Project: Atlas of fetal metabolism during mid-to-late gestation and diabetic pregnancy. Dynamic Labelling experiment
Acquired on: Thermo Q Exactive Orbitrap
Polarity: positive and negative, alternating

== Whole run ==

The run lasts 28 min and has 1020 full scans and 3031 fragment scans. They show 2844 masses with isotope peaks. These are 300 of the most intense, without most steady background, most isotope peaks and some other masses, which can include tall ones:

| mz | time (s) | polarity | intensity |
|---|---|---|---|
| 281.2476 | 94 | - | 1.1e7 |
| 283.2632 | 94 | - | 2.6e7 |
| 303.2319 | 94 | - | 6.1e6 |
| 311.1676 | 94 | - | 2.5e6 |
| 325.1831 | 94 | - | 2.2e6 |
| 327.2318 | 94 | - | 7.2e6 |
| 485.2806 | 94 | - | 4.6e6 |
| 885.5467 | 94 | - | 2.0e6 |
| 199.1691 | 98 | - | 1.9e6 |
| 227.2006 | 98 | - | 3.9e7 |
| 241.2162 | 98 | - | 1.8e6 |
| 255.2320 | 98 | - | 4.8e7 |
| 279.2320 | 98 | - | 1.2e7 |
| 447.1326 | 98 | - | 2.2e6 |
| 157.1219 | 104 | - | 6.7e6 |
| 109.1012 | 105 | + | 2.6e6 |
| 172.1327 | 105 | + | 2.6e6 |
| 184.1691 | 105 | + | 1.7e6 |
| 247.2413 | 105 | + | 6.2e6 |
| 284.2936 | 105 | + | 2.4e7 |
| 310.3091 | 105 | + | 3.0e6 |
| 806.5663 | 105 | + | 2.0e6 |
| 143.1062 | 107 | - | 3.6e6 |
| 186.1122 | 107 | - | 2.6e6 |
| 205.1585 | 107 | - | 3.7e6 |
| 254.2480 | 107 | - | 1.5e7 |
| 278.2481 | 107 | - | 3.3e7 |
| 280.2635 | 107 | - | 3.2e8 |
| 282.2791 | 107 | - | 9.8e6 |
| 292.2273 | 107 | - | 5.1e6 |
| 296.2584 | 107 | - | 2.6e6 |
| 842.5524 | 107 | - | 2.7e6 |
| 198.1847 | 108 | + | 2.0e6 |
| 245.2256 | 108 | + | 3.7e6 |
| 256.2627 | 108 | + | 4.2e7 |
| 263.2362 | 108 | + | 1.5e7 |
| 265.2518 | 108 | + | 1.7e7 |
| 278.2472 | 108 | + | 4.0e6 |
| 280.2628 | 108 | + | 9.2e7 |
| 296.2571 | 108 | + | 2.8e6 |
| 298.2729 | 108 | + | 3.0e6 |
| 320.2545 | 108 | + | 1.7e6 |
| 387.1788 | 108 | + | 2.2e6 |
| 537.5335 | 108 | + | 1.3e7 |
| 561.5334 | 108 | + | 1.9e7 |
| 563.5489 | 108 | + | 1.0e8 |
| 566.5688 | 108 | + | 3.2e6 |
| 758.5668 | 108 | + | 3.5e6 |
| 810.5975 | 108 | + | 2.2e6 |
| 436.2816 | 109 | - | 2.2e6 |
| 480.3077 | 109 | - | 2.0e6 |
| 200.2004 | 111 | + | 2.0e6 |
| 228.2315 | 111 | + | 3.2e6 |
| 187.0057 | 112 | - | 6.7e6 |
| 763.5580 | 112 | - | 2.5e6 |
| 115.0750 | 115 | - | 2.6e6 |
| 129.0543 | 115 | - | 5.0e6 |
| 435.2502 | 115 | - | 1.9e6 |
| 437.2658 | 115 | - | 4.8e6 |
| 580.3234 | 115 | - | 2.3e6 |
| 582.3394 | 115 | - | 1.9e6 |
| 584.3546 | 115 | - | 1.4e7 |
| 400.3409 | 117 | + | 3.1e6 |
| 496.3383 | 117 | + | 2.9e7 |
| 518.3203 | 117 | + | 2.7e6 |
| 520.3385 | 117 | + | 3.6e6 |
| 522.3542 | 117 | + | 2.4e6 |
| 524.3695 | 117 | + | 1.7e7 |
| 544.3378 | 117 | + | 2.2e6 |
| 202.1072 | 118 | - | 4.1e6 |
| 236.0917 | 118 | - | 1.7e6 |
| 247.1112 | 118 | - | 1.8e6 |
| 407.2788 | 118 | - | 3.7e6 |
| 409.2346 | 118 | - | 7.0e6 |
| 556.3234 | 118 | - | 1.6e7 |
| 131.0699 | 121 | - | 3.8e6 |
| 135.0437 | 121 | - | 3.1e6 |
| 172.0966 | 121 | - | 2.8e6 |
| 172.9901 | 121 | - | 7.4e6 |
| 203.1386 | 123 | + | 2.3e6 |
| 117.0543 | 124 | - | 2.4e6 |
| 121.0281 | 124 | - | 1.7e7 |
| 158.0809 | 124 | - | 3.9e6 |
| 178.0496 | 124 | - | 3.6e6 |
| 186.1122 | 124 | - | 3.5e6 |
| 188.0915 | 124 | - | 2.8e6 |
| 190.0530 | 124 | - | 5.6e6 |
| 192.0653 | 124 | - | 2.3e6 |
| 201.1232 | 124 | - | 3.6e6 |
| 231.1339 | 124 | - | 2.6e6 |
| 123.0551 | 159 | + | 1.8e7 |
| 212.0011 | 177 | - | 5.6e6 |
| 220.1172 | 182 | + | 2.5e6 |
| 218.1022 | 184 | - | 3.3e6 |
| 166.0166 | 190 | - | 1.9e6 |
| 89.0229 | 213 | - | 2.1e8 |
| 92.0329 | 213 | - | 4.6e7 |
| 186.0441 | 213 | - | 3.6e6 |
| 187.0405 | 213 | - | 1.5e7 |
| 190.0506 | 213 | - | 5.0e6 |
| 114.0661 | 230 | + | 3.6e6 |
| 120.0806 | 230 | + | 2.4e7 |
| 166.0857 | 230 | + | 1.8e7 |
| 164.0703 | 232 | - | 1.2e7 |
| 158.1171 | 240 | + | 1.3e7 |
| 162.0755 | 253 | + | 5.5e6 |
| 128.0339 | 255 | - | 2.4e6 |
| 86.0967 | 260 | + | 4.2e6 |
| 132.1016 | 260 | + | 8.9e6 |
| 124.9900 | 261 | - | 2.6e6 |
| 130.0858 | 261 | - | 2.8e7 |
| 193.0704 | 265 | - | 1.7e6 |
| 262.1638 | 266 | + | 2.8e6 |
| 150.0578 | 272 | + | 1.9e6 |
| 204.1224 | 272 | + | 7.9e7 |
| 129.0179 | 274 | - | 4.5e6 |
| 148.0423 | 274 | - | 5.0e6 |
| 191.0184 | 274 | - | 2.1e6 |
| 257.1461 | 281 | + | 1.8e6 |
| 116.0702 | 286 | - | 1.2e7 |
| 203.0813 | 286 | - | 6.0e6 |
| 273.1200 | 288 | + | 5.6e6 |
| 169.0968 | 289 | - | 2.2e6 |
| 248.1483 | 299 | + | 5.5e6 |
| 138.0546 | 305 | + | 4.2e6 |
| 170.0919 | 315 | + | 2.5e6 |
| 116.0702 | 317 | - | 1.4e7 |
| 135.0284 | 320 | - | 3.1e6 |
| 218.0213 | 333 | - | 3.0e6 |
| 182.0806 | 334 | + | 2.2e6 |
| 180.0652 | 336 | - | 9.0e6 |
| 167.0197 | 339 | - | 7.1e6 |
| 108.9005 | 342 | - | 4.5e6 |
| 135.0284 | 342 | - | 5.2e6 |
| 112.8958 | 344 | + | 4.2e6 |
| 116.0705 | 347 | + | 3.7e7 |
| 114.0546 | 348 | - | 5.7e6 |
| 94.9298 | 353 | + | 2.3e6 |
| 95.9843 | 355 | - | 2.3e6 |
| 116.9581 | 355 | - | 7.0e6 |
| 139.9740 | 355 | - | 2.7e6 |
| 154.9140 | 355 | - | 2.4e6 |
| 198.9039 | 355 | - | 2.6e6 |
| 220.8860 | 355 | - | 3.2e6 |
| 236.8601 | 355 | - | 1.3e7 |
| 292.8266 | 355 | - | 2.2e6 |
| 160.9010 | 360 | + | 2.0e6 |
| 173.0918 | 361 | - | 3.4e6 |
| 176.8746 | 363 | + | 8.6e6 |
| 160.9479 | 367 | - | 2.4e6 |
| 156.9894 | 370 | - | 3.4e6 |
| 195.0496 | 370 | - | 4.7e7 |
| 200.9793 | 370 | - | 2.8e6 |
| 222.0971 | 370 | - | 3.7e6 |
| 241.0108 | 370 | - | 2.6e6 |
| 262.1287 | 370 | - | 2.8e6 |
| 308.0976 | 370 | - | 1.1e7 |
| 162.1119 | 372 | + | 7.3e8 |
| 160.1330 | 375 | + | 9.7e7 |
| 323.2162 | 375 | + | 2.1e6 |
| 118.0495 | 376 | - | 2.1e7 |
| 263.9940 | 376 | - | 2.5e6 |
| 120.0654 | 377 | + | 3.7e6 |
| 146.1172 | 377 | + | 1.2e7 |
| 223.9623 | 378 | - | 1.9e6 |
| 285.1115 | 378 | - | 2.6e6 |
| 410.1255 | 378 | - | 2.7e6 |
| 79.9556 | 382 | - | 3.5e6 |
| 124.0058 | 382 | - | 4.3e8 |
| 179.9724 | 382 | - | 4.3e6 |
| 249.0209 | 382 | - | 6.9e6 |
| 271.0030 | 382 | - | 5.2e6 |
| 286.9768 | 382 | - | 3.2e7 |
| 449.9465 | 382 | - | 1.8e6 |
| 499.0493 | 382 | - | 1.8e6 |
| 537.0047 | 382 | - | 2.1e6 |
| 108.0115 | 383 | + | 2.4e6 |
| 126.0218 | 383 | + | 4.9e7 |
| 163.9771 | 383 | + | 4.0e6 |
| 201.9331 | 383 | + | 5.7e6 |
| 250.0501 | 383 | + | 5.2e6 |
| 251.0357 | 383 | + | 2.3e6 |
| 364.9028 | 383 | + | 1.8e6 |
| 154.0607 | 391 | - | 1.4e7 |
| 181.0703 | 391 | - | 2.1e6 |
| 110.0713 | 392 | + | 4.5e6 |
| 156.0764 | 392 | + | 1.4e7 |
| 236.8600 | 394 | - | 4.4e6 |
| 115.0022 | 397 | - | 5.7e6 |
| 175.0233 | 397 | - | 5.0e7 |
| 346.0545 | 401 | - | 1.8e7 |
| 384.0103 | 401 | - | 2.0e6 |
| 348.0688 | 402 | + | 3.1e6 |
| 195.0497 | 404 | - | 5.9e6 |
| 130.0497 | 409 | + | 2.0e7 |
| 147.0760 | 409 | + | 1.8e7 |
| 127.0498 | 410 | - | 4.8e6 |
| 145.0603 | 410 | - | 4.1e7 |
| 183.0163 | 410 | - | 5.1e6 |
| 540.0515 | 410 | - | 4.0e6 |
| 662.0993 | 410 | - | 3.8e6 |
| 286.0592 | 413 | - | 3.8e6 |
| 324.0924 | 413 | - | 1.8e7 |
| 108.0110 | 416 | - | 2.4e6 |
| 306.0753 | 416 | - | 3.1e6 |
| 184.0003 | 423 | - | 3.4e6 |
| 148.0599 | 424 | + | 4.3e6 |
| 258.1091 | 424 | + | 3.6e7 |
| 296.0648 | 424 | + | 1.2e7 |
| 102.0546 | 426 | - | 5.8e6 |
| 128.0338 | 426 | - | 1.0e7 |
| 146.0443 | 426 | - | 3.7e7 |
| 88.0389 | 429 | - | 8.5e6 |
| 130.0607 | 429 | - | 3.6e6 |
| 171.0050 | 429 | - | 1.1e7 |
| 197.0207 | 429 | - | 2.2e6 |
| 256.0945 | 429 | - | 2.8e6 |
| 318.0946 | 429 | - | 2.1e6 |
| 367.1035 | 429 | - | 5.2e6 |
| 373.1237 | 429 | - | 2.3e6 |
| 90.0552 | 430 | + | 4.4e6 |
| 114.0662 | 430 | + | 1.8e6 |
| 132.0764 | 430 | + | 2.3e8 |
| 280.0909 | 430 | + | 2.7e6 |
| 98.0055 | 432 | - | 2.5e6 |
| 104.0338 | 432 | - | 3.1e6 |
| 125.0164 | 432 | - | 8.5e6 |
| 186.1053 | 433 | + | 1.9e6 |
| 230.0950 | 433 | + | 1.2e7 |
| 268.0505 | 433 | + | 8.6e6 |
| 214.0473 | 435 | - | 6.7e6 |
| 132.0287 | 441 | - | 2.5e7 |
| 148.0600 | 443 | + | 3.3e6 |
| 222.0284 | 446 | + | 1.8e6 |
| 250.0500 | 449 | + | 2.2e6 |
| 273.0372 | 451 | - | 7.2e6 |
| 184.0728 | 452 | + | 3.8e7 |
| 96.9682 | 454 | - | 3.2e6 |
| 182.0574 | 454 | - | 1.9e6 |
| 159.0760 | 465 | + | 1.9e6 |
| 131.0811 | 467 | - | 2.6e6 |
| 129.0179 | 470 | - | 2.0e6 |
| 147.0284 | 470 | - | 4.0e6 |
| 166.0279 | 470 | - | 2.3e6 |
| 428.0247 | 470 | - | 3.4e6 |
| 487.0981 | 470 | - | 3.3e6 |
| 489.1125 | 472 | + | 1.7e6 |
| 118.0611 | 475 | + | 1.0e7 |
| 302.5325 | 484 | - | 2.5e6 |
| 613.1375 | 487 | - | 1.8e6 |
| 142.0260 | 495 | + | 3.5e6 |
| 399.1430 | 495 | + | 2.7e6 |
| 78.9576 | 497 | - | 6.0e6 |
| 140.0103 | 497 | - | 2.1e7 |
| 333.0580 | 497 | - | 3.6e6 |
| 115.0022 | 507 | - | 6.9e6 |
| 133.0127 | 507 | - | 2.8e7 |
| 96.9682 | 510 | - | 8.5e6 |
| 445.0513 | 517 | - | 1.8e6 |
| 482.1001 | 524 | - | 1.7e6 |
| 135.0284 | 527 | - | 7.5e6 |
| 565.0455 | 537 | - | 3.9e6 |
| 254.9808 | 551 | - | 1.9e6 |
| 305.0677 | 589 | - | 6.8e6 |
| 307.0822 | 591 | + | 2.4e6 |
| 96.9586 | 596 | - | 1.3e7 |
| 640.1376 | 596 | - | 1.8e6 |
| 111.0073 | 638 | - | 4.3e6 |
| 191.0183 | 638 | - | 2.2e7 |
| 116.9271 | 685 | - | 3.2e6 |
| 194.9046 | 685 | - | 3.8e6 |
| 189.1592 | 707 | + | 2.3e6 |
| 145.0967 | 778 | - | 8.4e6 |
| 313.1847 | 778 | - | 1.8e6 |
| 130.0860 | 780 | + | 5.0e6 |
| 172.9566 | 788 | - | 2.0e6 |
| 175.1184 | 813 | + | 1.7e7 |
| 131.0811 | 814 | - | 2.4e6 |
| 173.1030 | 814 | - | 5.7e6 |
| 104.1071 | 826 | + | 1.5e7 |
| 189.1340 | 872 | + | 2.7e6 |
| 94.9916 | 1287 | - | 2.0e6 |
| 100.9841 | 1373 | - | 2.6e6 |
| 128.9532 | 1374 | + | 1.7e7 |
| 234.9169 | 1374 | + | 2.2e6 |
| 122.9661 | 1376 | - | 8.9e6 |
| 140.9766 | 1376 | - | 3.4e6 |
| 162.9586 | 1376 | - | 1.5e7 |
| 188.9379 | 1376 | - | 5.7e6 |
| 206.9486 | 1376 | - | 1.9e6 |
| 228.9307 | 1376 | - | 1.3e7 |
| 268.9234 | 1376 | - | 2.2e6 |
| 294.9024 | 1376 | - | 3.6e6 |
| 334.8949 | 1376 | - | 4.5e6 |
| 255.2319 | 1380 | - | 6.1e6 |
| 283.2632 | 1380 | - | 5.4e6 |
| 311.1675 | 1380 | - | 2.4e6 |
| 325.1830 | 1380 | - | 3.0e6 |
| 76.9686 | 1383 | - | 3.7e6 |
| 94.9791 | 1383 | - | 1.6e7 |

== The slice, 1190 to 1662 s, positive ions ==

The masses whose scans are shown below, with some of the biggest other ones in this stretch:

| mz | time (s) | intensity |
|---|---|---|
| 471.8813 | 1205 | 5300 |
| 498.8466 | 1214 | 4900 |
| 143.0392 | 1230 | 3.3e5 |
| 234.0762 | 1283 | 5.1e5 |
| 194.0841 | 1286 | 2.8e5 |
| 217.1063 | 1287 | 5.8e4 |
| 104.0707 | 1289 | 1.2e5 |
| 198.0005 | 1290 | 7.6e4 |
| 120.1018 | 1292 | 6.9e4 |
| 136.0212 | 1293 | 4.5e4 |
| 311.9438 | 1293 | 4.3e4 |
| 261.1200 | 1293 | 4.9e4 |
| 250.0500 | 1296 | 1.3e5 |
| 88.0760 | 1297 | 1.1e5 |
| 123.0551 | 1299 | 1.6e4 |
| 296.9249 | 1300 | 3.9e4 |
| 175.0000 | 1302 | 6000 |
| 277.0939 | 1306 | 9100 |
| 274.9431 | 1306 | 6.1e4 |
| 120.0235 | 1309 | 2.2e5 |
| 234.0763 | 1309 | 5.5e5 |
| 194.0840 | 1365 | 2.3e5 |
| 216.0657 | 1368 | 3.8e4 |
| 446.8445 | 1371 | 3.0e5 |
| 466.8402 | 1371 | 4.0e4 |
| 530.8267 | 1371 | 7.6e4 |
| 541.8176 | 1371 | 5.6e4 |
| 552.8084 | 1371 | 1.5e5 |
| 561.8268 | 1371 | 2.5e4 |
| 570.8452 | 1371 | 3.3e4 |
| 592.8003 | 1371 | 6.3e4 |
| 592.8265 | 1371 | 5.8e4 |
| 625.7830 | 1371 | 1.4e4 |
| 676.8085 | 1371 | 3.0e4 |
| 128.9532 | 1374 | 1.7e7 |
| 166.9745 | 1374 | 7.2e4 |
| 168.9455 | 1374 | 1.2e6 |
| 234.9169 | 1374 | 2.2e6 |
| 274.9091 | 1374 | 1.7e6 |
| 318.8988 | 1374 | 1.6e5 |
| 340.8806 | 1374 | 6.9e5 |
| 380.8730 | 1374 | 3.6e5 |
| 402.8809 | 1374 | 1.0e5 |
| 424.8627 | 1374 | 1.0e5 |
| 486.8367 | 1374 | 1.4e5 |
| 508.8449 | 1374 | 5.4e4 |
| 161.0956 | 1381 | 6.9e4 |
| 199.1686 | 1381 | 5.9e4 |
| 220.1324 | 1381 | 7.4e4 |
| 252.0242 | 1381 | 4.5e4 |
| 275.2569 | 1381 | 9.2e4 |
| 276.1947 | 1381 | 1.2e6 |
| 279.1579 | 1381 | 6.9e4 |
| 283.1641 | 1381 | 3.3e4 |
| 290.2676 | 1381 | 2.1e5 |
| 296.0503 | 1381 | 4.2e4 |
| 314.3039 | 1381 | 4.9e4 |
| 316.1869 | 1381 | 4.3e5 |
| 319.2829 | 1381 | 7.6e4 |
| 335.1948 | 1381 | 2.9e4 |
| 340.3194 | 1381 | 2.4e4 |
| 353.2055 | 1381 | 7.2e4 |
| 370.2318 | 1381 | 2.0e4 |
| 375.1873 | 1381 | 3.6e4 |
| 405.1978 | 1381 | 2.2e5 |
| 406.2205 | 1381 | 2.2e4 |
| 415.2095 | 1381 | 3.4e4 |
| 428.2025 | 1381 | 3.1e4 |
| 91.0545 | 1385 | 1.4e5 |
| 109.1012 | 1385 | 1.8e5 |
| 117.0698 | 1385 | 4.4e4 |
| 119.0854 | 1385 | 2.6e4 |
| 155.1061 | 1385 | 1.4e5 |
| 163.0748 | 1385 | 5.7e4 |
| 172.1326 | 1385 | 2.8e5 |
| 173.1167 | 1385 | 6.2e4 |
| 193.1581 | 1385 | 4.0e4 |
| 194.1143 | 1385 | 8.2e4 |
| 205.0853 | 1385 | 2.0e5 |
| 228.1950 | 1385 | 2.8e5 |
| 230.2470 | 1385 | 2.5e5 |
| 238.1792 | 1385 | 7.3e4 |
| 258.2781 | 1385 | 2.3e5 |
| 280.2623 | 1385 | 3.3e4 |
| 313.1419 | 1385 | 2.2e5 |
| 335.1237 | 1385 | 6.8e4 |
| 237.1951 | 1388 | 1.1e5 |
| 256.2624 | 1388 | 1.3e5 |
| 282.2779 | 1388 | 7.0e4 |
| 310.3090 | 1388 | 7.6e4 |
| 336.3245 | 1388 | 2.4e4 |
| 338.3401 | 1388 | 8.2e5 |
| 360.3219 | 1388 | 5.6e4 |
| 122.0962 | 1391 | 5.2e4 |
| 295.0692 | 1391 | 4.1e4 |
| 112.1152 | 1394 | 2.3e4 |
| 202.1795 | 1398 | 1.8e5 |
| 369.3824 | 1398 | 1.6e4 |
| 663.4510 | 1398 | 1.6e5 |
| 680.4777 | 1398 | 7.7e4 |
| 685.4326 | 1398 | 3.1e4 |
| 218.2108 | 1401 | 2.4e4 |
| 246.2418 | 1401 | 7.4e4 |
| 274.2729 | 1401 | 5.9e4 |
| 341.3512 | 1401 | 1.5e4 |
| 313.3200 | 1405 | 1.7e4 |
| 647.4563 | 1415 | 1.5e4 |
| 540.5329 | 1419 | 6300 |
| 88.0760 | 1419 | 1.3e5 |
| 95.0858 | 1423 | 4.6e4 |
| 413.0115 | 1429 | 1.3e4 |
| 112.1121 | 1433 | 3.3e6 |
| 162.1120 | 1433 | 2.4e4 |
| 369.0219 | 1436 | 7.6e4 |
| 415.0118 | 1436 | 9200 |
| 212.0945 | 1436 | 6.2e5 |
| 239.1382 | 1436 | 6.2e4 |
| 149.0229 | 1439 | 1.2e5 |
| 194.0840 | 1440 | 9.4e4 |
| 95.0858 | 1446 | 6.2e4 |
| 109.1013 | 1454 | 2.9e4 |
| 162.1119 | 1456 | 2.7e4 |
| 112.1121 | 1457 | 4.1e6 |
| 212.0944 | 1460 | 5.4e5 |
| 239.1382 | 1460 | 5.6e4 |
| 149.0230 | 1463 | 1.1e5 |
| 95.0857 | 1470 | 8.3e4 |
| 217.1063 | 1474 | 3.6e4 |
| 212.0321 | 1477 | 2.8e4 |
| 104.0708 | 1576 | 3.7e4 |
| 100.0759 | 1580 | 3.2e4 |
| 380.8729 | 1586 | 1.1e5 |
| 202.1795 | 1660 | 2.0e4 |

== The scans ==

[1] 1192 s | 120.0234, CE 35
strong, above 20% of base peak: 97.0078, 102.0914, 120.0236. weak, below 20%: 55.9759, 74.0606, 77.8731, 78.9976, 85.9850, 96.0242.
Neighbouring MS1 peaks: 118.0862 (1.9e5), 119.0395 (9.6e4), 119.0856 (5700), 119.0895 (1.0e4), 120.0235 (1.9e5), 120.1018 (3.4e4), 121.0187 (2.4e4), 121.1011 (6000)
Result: Not annotated.

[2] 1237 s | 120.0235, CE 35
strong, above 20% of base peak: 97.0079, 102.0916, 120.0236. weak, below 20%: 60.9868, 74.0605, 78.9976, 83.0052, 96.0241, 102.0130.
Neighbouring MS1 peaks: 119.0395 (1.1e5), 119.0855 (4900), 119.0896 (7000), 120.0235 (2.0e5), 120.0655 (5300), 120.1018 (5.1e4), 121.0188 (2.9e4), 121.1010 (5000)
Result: Neutral losses: H2O to 102.0130.

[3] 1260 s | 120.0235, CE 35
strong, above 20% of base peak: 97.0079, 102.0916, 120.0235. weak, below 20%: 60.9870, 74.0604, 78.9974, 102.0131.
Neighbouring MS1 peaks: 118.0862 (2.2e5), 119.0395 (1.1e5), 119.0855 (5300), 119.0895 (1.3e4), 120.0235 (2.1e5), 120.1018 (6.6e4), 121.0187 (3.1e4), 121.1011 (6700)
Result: No confident match or formula.

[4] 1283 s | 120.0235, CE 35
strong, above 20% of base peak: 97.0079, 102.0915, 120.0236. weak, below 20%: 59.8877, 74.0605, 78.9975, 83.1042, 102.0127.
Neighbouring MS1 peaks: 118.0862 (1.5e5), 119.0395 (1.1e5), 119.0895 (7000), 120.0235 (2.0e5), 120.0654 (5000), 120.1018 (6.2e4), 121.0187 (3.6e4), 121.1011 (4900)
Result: Neutral losses: H2O to 102.0127.

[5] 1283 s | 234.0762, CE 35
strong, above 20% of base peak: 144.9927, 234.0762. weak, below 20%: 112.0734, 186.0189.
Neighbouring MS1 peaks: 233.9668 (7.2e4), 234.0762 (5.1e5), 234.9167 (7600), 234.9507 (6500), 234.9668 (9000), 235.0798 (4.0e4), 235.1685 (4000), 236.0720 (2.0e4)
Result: [M+Na]+ of C7H17NO4S; best candidate, uncertain: C[N+](C)(CCO)CCCS(=O)(=O)[O-].
Annotated peaks:
  112.0734: C4H11NNaO+ loss of C3H6O3S
  144.9927: C3H6NaO3S+ loss of C4H11NO
  234.0762: precursor
Chance of each structure for C7H17NO4S [M+Na]+:
  C[N+](C)(CCO)CCCS(=O)(=O)[O-] 53%
  not listed 47%

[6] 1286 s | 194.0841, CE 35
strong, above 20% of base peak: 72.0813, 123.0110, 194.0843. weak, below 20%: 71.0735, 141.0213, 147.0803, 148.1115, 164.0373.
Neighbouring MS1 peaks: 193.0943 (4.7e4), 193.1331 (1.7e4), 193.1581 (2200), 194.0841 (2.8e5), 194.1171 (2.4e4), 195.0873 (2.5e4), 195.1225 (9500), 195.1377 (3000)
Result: Ion formula probably C7H16NO3S+.
Annotated peaks:
  72.0813: C4H10N+ loss of C3H6O3S
  123.0110: C3H7O3S+ loss of C4H9N
  164.0373: C5H10NO3S+ loss of C2H6
  194.0843: precursor

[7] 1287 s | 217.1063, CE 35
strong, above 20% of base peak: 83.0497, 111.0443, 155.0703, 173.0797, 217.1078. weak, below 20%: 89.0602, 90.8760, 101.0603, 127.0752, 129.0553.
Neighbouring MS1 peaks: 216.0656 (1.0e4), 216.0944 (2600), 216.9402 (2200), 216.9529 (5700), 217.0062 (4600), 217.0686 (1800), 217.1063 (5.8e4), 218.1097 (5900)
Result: Tentatively Lactone G (AA-DEG), O=C1CCCCC(=O)OCCOCCO1 or a related isomer (C10H16O5, [M+H]+).
Annotated peaks:
  83.0497: C5H7O+ loss of C5H10O4
  89.0602: C4H9O2+ loss of C6H8O3
  101.0603: C5H9O2+ loss of C5H8O3
  111.0443: C6H7O2+ loss of C4H10O3
  127.0752: C7H11O2+ loss of C3H6O3
  129.0553: C6H9O3+ loss of C4H8O2
  155.0703: C8H11O3+ loss of C2H6O2
  217.1078: precursor
Chance of each structure for C10H16O5 [M+H]+:
  Lactone G (AA-DEG), O=C1CCCCC(=O)OCCOCCO1 31%
  not listed 69%

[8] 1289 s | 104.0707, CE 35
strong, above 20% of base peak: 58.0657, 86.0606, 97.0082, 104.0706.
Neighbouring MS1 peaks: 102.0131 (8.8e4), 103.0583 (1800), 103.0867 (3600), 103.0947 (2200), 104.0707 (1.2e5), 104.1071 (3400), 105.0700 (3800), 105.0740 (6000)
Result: Ion formula probably C4H10NO2+.
Annotated peaks:
  58.0657: C3H8N+ loss of CH2O2
  86.0606: C4H8NO+ loss of H2O
  104.0706: precursor
Chance of each structure for C4H9NO2 [M+H]+:
  1-amino-1-hydroxybutan-2-one, CCC(=O)C(N)O 22%
  not listed 78%

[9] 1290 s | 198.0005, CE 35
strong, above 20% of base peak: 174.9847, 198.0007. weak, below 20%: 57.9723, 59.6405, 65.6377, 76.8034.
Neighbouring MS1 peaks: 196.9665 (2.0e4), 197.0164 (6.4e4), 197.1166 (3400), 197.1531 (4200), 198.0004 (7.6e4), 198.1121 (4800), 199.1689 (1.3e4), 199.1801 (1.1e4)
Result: Reads as inorganic or metal-containing ion. This scan alone may not settle the call.

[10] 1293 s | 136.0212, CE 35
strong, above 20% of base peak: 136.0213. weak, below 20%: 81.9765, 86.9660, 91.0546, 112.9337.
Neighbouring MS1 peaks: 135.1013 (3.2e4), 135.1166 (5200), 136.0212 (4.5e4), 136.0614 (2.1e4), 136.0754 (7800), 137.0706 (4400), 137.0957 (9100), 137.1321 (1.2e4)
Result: Ion formula probably C7H6NS+.

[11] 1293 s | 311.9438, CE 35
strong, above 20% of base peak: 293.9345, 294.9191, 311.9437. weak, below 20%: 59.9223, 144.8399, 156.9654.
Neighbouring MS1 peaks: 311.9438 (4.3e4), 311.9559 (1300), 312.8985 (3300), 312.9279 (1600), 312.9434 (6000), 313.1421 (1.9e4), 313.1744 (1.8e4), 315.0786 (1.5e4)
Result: Reads as inorganic or metal-containing ion.

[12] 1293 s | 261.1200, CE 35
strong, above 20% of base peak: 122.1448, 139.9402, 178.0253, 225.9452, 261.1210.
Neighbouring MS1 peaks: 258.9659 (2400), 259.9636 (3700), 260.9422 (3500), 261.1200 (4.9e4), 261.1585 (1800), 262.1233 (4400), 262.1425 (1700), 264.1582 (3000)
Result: Ion formula C12H18N2NaO3+; adduct and structure open. This ion alone may not settle the call. Much of the strong signal is not assigned to this ion.

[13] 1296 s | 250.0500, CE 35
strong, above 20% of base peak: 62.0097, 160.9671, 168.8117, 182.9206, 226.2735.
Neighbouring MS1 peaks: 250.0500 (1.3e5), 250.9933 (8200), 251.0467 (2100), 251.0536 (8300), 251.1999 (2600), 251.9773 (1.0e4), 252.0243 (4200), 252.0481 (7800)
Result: Reads as inorganic or metal-containing ion.

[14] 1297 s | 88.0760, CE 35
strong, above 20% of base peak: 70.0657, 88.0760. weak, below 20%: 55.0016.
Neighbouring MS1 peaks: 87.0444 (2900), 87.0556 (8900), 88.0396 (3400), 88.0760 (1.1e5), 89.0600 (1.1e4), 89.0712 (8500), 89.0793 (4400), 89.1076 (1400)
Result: C4H10NO+; most likely C4H9NO as [M+H]+. No structure assigned.
Annotated peaks:
  70.0657: C4H8N+ loss of H2O
  88.0760: precursor
Chance of each structure for C4H9NO [M+H]+:
  2-(1-Aziridinyl)ethanol, OCCN1CC1 19%
  Isobutyramide, CC(C)C(N)=O 6%
  Dimethylacetamide, CC(=O)N(C)C 3%
  not listed 72%

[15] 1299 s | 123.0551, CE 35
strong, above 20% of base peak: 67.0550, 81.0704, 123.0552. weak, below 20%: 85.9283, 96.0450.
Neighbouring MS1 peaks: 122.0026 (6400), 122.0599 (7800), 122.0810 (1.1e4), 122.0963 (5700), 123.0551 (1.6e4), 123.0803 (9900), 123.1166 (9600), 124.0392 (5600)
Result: Ion formula probably C6H7N2O+. The spectrum may be mixed.

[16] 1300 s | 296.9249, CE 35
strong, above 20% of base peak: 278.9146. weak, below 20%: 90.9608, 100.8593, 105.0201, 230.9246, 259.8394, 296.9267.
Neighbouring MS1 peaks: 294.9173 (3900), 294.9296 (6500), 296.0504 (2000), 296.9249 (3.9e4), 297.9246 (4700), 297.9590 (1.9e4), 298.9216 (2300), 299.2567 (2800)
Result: Reads as inorganic or metal-containing ion.

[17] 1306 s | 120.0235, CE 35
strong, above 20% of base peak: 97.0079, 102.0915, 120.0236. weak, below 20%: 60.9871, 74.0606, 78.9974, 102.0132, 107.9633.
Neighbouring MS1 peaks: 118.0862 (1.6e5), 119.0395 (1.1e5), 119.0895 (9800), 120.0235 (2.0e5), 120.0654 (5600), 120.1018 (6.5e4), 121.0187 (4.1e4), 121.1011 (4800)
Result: Not annotated.

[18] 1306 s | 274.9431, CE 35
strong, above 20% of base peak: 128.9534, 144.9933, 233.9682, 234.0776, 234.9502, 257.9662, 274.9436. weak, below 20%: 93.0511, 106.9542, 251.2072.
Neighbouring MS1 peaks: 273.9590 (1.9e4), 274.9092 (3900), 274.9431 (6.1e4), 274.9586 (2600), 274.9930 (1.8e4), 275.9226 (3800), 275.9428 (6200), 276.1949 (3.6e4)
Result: Reads as inorganic or metal-containing ion.

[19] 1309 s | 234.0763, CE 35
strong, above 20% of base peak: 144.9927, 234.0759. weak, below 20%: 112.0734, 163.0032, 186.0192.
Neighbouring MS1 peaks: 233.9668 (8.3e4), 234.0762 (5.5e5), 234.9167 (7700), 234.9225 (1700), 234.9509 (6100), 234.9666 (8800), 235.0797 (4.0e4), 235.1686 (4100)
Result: [M+Na]+ of C7H17NO4S; best candidate, uncertain: C[N+](C)(CCO)CCCS(=O)(=O)[O-].
Annotated peaks:
  112.0734: C4H11NNaO+ loss of C3H6O3S
  144.9927: C3H6NaO3S+ loss of C4H11NO
  234.0759: precursor
Chance of each structure for C7H17NO4S [M+Na]+:
  C[N+](C)(CCO)CCCS(=O)(=O)[O-] 53%
  not listed 47%

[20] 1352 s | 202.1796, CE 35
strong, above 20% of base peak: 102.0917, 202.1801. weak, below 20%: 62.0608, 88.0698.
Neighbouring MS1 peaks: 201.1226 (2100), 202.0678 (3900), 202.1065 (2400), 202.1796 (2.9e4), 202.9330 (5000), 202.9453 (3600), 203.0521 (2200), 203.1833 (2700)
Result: Ion formula C11H24NO2+; adduct and structure open.
Annotated peaks:
  62.0608: C2H8NO+ loss of C9H16O
  102.0917: C5H12NO+ loss of C6H12O
  202.1801: precursor
Chance of each structure for C11H23NO2 [M+H]+:
  4-Hydroxy-1-(2-hydroxyethyl)-2,2,6,6-tetramethylpiperidine, CC1(C)CC(O)CC(C)(C)N1CCO 35%
  not listed 65%

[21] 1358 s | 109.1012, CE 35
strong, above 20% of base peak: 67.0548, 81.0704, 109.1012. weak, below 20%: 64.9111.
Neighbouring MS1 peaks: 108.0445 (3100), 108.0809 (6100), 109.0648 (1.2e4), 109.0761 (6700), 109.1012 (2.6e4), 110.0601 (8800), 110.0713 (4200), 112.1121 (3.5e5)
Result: Ion formula C8H13+; adduct and structure open.
Annotated peaks:
  67.0548: C5H7+ loss of C3H6
  81.0704: C6H9+ loss of C2H4
  109.1012: precursor

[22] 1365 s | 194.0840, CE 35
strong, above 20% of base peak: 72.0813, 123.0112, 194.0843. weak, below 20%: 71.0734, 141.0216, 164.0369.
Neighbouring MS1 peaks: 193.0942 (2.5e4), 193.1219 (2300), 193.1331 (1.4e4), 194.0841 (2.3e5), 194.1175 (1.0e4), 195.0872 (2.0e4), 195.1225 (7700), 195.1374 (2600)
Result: Ion formula probably C7H16NO3S+.
Annotated peaks:
  72.0813: C4H10N+ loss of C3H6O3S
  123.0112: C3H7O3S+ loss of C4H9N
  164.0369: C5H10NO3S+ loss of C2H6
  194.0843: precursor

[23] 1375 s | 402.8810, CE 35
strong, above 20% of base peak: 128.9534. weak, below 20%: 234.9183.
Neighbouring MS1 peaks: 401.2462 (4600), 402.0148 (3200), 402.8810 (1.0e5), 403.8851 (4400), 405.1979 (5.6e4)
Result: Reads as inorganic or metal-containing ion.

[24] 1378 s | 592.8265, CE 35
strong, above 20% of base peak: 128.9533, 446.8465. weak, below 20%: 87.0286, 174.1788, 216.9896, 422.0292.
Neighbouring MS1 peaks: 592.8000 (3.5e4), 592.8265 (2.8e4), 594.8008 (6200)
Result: Reads as inorganic or metal-containing ion. The spectrum may be mixed.

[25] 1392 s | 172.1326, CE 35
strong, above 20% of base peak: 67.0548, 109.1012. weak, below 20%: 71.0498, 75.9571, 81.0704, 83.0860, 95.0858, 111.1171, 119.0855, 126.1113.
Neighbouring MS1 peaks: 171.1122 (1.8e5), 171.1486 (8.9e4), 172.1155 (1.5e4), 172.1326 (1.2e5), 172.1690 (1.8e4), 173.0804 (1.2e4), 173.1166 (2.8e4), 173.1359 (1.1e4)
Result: Ion formula C9H18NO2+; adduct and structure open.
Annotated peaks:
  67.0548: C5H7+ loss of C4H11NO2
  81.0704: C6H9+ loss of C3H9NO2
  83.0860: C6H11+ loss of C3H7NO2
  95.0858: C7H11+ loss of C2H7NO2
  109.1012: C8H13+ loss of CH5NO2
  111.1171: C8H15+ loss of CH3NO2
  119.0855: C9H11+ loss of 2 H2O + NH3

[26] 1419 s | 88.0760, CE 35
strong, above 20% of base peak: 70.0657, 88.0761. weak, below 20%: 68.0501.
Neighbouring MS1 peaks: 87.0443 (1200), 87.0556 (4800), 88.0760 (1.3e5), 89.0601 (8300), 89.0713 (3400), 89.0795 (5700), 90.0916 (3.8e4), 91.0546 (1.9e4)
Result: C4H10NO+; most likely C4H9NO as [M+H]+. No structure assigned.
Annotated peaks:
  70.0657: C4H8N+ loss of H2O
  88.0761: precursor
Chance of each structure:
  2-(1-Aziridinyl)ethanol, OCCN1CC1 as [M+H]+ 9%
  Morpholine, C1COCCN1 as [M+H]+ 6%
  Diethanolamine, OCCNCCO as [M+H-H2O]+ 5%
  pyrrolidin-3-ol, OC1CCNC1 as [M+H]+ 4%
  not listed 76%

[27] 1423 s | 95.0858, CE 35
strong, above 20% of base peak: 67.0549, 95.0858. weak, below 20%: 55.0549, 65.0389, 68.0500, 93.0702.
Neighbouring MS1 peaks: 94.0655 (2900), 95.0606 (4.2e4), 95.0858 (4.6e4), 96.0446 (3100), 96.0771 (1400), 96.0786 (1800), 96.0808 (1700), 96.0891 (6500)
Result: Ion formula C7H11+; adduct and structure open.
Annotated peaks:
  55.0549: C4H7+ loss of C3H4
  65.0389: C5H5+ loss of C2H6
  67.0549: C5H7+ loss of C2H4
  95.0858: precursor

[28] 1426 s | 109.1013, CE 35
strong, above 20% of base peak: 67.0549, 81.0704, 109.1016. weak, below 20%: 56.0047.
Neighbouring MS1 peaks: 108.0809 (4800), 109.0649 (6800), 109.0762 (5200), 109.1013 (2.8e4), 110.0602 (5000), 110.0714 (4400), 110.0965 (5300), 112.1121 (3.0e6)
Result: This mass peaks at the same time as that of scan 25, whose fragments include this mass, so it may be a piece formed before the scan. Going by this scan only: Ion formula C8H13+; adduct and structure open.
Annotated peaks:
  67.0549: C5H7+ loss of C3H6
  81.0704: C6H9+ loss of C2H4
  109.1016: precursor
Chance of each structure for C8H14O [M+H-H2O]+:
  sulcatone, CC(=O)CCC=C(C)C 13%
  not listed 87%

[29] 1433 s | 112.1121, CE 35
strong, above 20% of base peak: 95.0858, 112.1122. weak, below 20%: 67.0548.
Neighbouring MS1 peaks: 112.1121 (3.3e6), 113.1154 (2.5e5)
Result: Ion formula C7H14N+; adduct and structure open.
Annotated peaks:
  67.0548: C5H7+ loss of C2H7N
  95.0858: C7H11+ loss of NH3
  112.1122: precursor

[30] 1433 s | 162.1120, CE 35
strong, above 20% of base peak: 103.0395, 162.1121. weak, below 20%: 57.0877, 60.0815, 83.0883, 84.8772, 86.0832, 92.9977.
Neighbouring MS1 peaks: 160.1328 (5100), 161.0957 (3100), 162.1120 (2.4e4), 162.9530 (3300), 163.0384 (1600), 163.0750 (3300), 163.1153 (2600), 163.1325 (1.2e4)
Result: Ion formula C7H16NO3+; adduct and structure open.
Annotated peaks:
  60.0815: C3H10N+ loss of C4H6O3
  103.0395: C4H7O3+ loss of C3H9N
  162.1121: precursor

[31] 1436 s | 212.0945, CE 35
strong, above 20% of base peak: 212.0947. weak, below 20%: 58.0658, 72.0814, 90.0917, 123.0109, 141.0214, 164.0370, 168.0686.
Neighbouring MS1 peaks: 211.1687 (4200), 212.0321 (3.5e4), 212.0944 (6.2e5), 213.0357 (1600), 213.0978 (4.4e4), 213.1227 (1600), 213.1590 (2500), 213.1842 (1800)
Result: Ion formula C7H18NO4S+; adduct and structure open. Likely class: Organic sulfonic acids and derivatives.
Annotated peaks:
  58.0658: C3H8N+ loss of C4H10O4S
  72.0814: C4H10N+ loss of C3H8O4S
  90.0917: C4H12NO+ loss of C3H6O3S
  123.0109: C3H7O3S+ loss of C4H11NO
  141.0214: C3H9O4S+ loss of C4H9N
  164.0370: C5H10NO3S+
  168.0686: C5H14NO3S+ loss of C2H4O
  212.0947: precursor

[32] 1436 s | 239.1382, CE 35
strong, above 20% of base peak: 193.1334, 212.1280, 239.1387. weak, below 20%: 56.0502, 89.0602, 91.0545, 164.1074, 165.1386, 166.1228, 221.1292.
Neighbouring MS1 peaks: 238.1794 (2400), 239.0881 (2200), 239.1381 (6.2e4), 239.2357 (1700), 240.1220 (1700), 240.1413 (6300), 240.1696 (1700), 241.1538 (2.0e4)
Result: Ion formula C12H19N2O3+; adduct and structure open.
Annotated peaks:
  56.0502: C3H6N+ loss of C9H13NO3
  91.0545: C7H7+ loss of C5H12N2O3
  164.1074: C10H14NO+ loss of C2H5NO2
  165.1386: C10H17N2+ loss of C2H2O3
  166.1228: C10H16NO+ loss of C2H3NO2
  193.1334: C11H17N2O+ loss of CH2O2
  212.1280: C11H18NO3+ loss of HCN
  221.1292: C12H17N2O2+ loss of H2O
  239.1387: precursor
Chance of each structure for C12H18N2O3 [M+H]+:
  O=C(O)C1C2CNCC(C2)C2CCCC(=O)N21 4%
  2-amino-6-(2-formyl-5-methylpyrrol-1-yl)hexanoic acid, Cc1ccc(C=O)n1CCCCC(N)C(=O)O (in silico) 4%
  O=C(O)C1CC2(CN1)CC1(CCCC1)NC2=O 3%
  not listed 89%

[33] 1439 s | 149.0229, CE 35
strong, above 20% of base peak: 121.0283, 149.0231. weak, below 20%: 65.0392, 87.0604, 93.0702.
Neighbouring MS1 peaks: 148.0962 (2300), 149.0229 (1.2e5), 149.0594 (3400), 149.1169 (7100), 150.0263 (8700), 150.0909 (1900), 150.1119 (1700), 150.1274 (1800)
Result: Ion formula C8H5O3+; adduct and structure open.
Annotated peaks:
  65.0392: C5H5+ loss of C3O3
  121.0283: C7H5O2+ loss of CO
  149.0231: precursor

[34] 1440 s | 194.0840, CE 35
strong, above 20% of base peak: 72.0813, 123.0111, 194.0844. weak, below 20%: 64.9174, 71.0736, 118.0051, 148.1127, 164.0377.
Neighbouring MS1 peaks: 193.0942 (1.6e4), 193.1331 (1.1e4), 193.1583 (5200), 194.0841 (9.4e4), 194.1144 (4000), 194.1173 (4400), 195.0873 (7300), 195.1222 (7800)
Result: Ion formula probably C7H16NO3S+.
Annotated peaks:
  72.0813: C4H10N+ loss of C3H6O3S
  123.0111: C3H7O3S+ loss of C4H9N
  164.0377: C5H10NO3S+ loss of C2H6
  194.0844: precursor

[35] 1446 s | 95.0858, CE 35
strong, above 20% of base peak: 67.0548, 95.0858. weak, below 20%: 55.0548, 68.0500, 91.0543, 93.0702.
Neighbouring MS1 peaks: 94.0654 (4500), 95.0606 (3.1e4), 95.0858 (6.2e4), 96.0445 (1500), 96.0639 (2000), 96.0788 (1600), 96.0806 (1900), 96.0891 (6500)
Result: Ion formula C7H11+; adduct and structure open.
Annotated peaks:
  55.0548: C4H7+ loss of C3H4
  67.0548: C5H7+ loss of C2H4
  95.0858: precursor

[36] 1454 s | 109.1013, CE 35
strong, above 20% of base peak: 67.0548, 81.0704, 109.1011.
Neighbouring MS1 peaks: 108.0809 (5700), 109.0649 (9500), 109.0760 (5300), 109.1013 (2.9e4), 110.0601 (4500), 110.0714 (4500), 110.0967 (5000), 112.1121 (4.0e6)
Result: Ion formula C8H13+; adduct and structure open.
Annotated peaks:
  67.0548: C5H7+ loss of C3H6
  81.0704: C6H9+ loss of C2H4
  109.1011: precursor

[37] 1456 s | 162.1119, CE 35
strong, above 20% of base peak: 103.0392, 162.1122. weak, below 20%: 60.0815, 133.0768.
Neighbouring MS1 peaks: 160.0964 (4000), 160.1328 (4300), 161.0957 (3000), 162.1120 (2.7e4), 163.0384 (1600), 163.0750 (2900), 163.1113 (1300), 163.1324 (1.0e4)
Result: Ion formula C7H16NO3+; adduct and structure open.
Annotated peaks:
  60.0815: C3H10N+ loss of C4H6O3
  103.0392: C4H7O3+ loss of C3H9N
  162.1122: precursor

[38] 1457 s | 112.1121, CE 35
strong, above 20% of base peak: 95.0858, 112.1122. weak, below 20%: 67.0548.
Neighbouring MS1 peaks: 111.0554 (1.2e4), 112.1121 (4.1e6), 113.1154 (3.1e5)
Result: Ion formula C7H14N+; adduct and structure open.
Annotated peaks:
  67.0548: C5H7+ loss of C2H7N
  95.0858: C7H11+ loss of NH3
  112.1122: precursor

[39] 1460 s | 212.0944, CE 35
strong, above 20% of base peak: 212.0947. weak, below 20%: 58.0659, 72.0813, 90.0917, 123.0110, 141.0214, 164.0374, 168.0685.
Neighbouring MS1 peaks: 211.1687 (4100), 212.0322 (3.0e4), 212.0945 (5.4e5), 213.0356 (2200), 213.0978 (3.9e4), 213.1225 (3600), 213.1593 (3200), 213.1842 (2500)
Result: Ion formula C7H18NO4S+; adduct and structure open.
Annotated peaks:
  58.0659: C3H8N+ loss of C4H10O4S
  72.0813: C4H10N+ loss of C3H8O4S
  90.0917: C4H12NO+ loss of C3H6O3S
  123.0110: C3H7O3S+ loss of C4H11NO
  141.0214: C3H9O4S+ loss of C4H9N
  164.0374: C5H10NO3S+
  168.0685: C5H14NO3S+ loss of C2H4O
  212.0947: precursor

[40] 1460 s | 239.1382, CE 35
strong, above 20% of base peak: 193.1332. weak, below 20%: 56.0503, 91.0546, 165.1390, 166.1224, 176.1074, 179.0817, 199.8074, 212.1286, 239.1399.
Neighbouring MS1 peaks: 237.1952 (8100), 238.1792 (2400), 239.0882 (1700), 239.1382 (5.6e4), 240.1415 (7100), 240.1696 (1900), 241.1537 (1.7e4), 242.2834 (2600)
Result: Ion formula C12H19N2O3+; adduct and structure open.
Annotated peaks:
  56.0503: C3H6N+ loss of C9H13NO3
  91.0546: C7H7+ loss of C5H12N2O3
  165.1390: C10H17N2+ loss of C2H2O3
  166.1224: C10H16NO+ loss of C2H3NO2
  176.1074: C11H14NO+ loss of CH5NO2
  179.0817: C9H11N2O2+ loss of C3H8O
  193.1332: C11H17N2O+ loss of CH2O2
  212.1286: C11H18NO3+ loss of HCN
  239.1399: precursor
Chance of each structure for C12H18N2O3 [M+H]+:
  O=C(O)C1C2CNCC(C2)C2CCCC(=O)N21 4%
  2-amino-6-(2-formyl-5-methylpyrrol-1-yl)hexanoic acid, Cc1ccc(C=O)n1CCCCC(N)C(=O)O (in silico) 4%
  O=C(O)C1CC2(CN1)CC1(CCCC1)NC2=O 3%
  not listed 89%

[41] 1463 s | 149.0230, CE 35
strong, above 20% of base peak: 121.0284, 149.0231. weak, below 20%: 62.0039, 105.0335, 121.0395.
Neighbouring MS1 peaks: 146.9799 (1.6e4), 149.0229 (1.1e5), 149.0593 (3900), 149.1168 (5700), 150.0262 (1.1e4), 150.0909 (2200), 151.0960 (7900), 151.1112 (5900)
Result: Ion formula C8H5O3+; adduct and structure open.
Annotated peaks:
  105.0335: C7H5O+ loss of CO2
  121.0284: C7H5O2+ loss of CO
  149.0231: precursor

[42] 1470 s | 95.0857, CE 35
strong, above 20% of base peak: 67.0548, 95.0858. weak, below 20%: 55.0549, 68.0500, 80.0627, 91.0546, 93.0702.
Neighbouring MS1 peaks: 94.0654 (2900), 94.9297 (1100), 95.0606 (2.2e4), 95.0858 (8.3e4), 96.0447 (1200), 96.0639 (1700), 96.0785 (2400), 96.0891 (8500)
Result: Ion formula C7H11+; adduct and structure open.
Annotated peaks:
  55.0549: C4H7+ loss of C3H4
  67.0548: C5H7+ loss of C2H4
  95.0858: precursor

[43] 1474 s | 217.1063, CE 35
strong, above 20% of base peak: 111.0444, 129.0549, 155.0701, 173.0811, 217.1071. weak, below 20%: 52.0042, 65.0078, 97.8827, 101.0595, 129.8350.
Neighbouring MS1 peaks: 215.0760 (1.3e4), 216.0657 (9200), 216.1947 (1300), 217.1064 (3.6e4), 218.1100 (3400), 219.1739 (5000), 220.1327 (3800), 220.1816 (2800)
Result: Ion formula C10H17O5+; adduct and structure open.
Annotated peaks:
  101.0595: C5H9O2+ loss of C5H8O3
  111.0444: C6H7O2+ loss of C4H10O3
  129.0549: C6H9O3+ loss of C4H8O2
  155.0701: C8H11O3+ loss of C2H6O2
  173.0811: C8H13O4+ loss of C2H4O
  217.1071: precursor

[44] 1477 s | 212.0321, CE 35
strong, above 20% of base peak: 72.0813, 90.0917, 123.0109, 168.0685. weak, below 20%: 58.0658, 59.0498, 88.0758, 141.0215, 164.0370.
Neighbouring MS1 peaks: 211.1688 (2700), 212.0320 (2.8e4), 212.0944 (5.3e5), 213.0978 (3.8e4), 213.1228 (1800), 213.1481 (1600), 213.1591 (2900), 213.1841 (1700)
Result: Low-mass fragments fit 72.0813 C4H10N+, 59.0498 C3H7O+, 58.0658 C3H8N+. The spectrum may be mixed.

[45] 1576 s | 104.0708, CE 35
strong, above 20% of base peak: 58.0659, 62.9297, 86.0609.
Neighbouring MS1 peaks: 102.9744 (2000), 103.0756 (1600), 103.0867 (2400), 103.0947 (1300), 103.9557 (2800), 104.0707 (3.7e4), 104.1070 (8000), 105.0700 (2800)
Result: C4H10NO2+; most likely C4H9NO2 as [M+H]+. No structure assigned. This scan alone may not settle the call.
Annotated peaks:
  58.0659: C3H8N+ loss of CH2O2
  86.0609: C4H8NO+ loss of H2O

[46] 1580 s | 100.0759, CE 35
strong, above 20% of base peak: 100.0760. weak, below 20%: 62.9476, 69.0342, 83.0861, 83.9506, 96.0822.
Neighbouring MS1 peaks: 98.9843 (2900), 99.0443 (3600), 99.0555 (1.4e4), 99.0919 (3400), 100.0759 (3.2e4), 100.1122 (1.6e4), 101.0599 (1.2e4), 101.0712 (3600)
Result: Ion formula probably C5H10NO+. Possibly formed in the source.

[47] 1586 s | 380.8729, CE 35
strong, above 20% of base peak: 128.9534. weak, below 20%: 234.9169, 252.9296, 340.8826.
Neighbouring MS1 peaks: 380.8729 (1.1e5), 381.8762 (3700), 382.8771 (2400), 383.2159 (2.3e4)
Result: Reads as inorganic or metal-containing ion.

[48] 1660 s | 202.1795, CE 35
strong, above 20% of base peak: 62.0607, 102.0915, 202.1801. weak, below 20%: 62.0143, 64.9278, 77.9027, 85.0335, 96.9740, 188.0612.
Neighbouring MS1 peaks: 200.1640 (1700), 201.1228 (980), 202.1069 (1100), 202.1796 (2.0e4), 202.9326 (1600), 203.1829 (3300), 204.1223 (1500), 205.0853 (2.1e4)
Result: Likely 4-Hydroxy-1-(2-hydroxyethyl)-2,2,6,6-tetramethylpiperidine, CC1(C)CC(O)CC(C)(C)N1CCO (C11H23NO2, [M+H]+).
Annotated peaks:
  62.0607: C2H8NO+ loss of C9H16O
  102.0915: C5H12NO+ loss of C6H12O
  202.1801: precursor
Chance of each structure for C11H23NO2 [M+H]+:
  4-Hydroxy-1-(2-hydroxyethyl)-2,2,6,6-tetramethylpiperidine, CC1(C)CC(O)CC(C)(C)N1CCO 75%
  not listed 25%

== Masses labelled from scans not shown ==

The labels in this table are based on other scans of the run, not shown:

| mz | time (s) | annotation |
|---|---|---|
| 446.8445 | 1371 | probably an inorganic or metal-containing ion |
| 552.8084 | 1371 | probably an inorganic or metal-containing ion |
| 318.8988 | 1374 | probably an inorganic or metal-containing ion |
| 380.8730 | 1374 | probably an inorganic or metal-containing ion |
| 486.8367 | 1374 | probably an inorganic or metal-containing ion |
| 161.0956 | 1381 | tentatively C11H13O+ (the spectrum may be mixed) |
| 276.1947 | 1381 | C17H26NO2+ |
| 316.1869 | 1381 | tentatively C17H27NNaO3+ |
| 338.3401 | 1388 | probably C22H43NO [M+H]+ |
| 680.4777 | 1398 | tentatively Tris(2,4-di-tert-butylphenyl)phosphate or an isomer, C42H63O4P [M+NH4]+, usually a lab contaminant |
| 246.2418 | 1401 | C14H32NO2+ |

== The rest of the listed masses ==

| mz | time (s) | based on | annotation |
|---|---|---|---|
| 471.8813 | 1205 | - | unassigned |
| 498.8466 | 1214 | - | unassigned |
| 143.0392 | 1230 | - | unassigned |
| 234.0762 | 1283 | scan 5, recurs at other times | tentatively C[N+](C)(CCO)CCCS(=O)(=O)[O-], C7H17NO4S [M+Na]+, usually a lab contaminant (perhaps background, or a peak's tail) |
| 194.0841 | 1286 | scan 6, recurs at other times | tentatively C7H16NO3S+ (perhaps background, or a peak's tail) |
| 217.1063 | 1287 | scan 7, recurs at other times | tentatively Lactone G (AA-DEG) or an isomer, C10H16O5 [M+H]+, usually a lab contaminant (perhaps background, or a peak's tail) |
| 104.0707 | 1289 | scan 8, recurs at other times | tentatively C4H10NO2+ (perhaps background, or a peak's tail) |
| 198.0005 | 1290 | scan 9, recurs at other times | probably an inorganic or metal-containing ion (perhaps background, or a peak's tail) |
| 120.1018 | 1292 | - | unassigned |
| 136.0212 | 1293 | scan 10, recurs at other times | tentatively C7H6NS+ (perhaps background, or a peak's tail) |
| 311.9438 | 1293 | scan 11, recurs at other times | probably an inorganic or metal-containing ion (perhaps background, or a peak's tail) |
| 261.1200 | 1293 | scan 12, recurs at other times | probably C12H18N2NaO3+ (the spectrum may be mixed) (perhaps background, or a peak's tail) |
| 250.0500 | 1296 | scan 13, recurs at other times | probably an inorganic or metal-containing ion (perhaps background, or a peak's tail) |
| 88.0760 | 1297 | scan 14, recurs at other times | probably C4H9NO [M+H]+ (perhaps background, or a peak's tail) |
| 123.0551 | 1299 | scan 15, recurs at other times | tentatively C6H7N2O+ (the spectrum may be mixed) (perhaps background, or a peak's tail) |
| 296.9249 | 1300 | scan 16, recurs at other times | probably an inorganic or metal-containing ion (perhaps background, or a peak's tail) |
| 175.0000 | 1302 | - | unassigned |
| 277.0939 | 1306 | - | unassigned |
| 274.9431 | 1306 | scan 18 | probably an inorganic or metal-containing ion |
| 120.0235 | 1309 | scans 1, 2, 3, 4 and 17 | unassigned |
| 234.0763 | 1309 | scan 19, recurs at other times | tentatively C[N+](C)(CCO)CCCS(=O)(=O)[O-], C7H17NO4S [M+Na]+, usually a lab contaminant (perhaps background, or a peak's tail) |
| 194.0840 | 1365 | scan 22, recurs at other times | tentatively C7H16NO3S+ (perhaps background, or a peak's tail) |
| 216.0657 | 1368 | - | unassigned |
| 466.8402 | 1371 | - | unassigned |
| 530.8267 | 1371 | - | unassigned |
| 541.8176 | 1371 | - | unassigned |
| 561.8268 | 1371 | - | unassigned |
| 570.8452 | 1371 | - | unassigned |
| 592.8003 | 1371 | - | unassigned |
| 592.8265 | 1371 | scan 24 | probably an inorganic or metal-containing ion |
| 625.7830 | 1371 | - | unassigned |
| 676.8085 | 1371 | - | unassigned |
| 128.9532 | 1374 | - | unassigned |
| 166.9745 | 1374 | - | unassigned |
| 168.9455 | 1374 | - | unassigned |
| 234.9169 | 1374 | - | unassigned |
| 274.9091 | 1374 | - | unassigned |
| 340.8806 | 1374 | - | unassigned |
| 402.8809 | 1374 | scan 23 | probably an inorganic or metal-containing ion |
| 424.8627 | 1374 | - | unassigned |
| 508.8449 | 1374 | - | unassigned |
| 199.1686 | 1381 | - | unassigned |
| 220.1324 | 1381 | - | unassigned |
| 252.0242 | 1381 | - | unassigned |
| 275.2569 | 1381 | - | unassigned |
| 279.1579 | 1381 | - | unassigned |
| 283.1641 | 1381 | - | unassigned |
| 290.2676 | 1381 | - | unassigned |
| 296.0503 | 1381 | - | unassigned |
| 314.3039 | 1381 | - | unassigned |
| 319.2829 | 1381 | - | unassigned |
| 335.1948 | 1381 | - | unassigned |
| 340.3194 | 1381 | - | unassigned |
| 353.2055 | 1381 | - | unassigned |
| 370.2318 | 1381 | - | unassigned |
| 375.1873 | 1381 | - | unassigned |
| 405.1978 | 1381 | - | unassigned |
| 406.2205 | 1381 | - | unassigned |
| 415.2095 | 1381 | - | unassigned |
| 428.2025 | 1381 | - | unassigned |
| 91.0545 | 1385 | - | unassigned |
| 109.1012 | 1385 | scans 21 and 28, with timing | C8H13+, probably an in-source fragment of the molecule that gives 172.1326 (C9H14O2) |
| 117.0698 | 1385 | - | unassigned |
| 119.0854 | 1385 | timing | probably [M+H-2H2O]+ of the molecule that gives 172.1326 (C9H14O2) |
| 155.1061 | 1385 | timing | probably [M+H]+ of the molecule that gives 172.1326 (C9H14O2) |
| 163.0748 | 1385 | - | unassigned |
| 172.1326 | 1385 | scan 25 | C9H18NO2+, which with 155.1061, 119.0854 and 109.1012 fits [M+NH4]+ of C9H14O2 |
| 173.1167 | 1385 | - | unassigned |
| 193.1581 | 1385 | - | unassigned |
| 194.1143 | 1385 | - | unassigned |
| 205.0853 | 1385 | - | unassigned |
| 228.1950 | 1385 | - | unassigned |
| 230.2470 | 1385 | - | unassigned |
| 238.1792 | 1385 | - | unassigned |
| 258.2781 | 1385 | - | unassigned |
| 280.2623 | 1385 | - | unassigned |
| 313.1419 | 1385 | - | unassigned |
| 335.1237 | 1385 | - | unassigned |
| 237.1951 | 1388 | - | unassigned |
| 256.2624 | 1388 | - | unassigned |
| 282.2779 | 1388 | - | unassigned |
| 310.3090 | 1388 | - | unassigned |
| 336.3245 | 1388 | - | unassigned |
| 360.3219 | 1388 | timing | probably [M+Na]+ of the molecule that gives 338.3401 (C22H43NO) |
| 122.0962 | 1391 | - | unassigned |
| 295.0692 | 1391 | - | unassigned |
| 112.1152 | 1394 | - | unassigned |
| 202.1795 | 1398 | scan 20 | C11H24NO2+ |
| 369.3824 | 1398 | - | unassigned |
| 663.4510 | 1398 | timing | probably [M+H]+ of the molecule that gives 680.4777 (tentatively Tris(2,4-di-tert-butylphenyl)phosphate or an isomer), usually a lab contaminant |
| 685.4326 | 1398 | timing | probably [M+Na]+ of the molecule that gives 680.4777 (tentatively Tris(2,4-di-tert-butylphenyl)phosphate or an isomer), usually a lab contaminant |
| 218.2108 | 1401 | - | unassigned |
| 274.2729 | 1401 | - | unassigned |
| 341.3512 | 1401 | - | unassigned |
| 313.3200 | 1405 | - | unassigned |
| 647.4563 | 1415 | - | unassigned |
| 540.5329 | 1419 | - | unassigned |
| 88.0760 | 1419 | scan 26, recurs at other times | probably C4H9NO [M+H]+ (perhaps background, or a peak's tail) |
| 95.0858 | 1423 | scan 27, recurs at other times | C7H11+ (perhaps background, or a peak's tail) |
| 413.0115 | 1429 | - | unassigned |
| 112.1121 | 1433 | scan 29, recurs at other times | C7H14N+ (perhaps background, or a peak's tail) |
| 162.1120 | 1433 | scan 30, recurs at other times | C7H16NO3+ (perhaps background, or a peak's tail) |
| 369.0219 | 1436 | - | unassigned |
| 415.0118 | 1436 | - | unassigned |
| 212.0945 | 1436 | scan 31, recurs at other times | C7H18NO4S+ (perhaps background, or a peak's tail) |
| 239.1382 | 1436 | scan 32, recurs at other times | C12H19N2O3+ (perhaps background, or a peak's tail) |
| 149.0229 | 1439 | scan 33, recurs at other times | C8H5O3+ (perhaps background, or a peak's tail) |
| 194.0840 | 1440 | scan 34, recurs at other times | tentatively C7H16NO3S+ (perhaps background, or a peak's tail) |
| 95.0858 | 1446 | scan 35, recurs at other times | C7H11+ (perhaps background, or a peak's tail) |
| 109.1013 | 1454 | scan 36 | C8H13+ |
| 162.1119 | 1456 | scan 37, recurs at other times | C7H16NO3+ (perhaps background, or a peak's tail) |
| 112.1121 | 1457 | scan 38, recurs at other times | C7H14N+ (perhaps background, or a peak's tail) |
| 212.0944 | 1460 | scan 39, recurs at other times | C7H18NO4S+ (perhaps background, or a peak's tail) |
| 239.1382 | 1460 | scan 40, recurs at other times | C12H19N2O3+ (perhaps background, or a peak's tail) |
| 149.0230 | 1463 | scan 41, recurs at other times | C8H5O3+ (perhaps background, or a peak's tail) |
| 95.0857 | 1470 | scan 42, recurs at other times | C7H11+ (perhaps background, or a peak's tail) |
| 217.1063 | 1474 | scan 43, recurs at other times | C10H17O5+ (perhaps background, or a peak's tail) |
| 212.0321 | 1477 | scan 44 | unassigned |
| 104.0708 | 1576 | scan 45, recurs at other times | probably C4H9NO2 [M+H]+ (perhaps background, or a peak's tail) |
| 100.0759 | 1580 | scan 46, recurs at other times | tentatively C5H10NO+ (perhaps background, or a peak's tail) |
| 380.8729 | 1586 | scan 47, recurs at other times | probably an inorganic or metal-containing ion (perhaps background, or a peak's tail) |
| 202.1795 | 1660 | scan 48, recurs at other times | likely 4-Hydroxy-1-(2-hydroxyethyl)-2,2,6,6-tetramethylpiperidine, C11H23NO2 [M+H]+, usually a lab contaminant (perhaps background, or a peak's tail) |

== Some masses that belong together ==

- At 1385 s, 4 masses probably come from one molecule, C9H14O2: 172.1326 [M+NH4]+, 155.1061 [M+H]+, 119.0854 [M+H-2H2O]+ and 109.1012 fragment.
- At 1388 s, 2 masses probably come from one molecule, C22H43NO: 338.3401 [M+H]+ and 360.3219 [M+Na]+.
- At 1398 s, 3 masses probably come from one molecule, tentatively Tris(2,4-di-tert-butylphenyl)phosphate or an isomer (C42H63O4P), usually a lab contaminant: 680.4777 [M+NH4]+, 663.4510 [M+H]+ and 685.4326 [M+Na]+.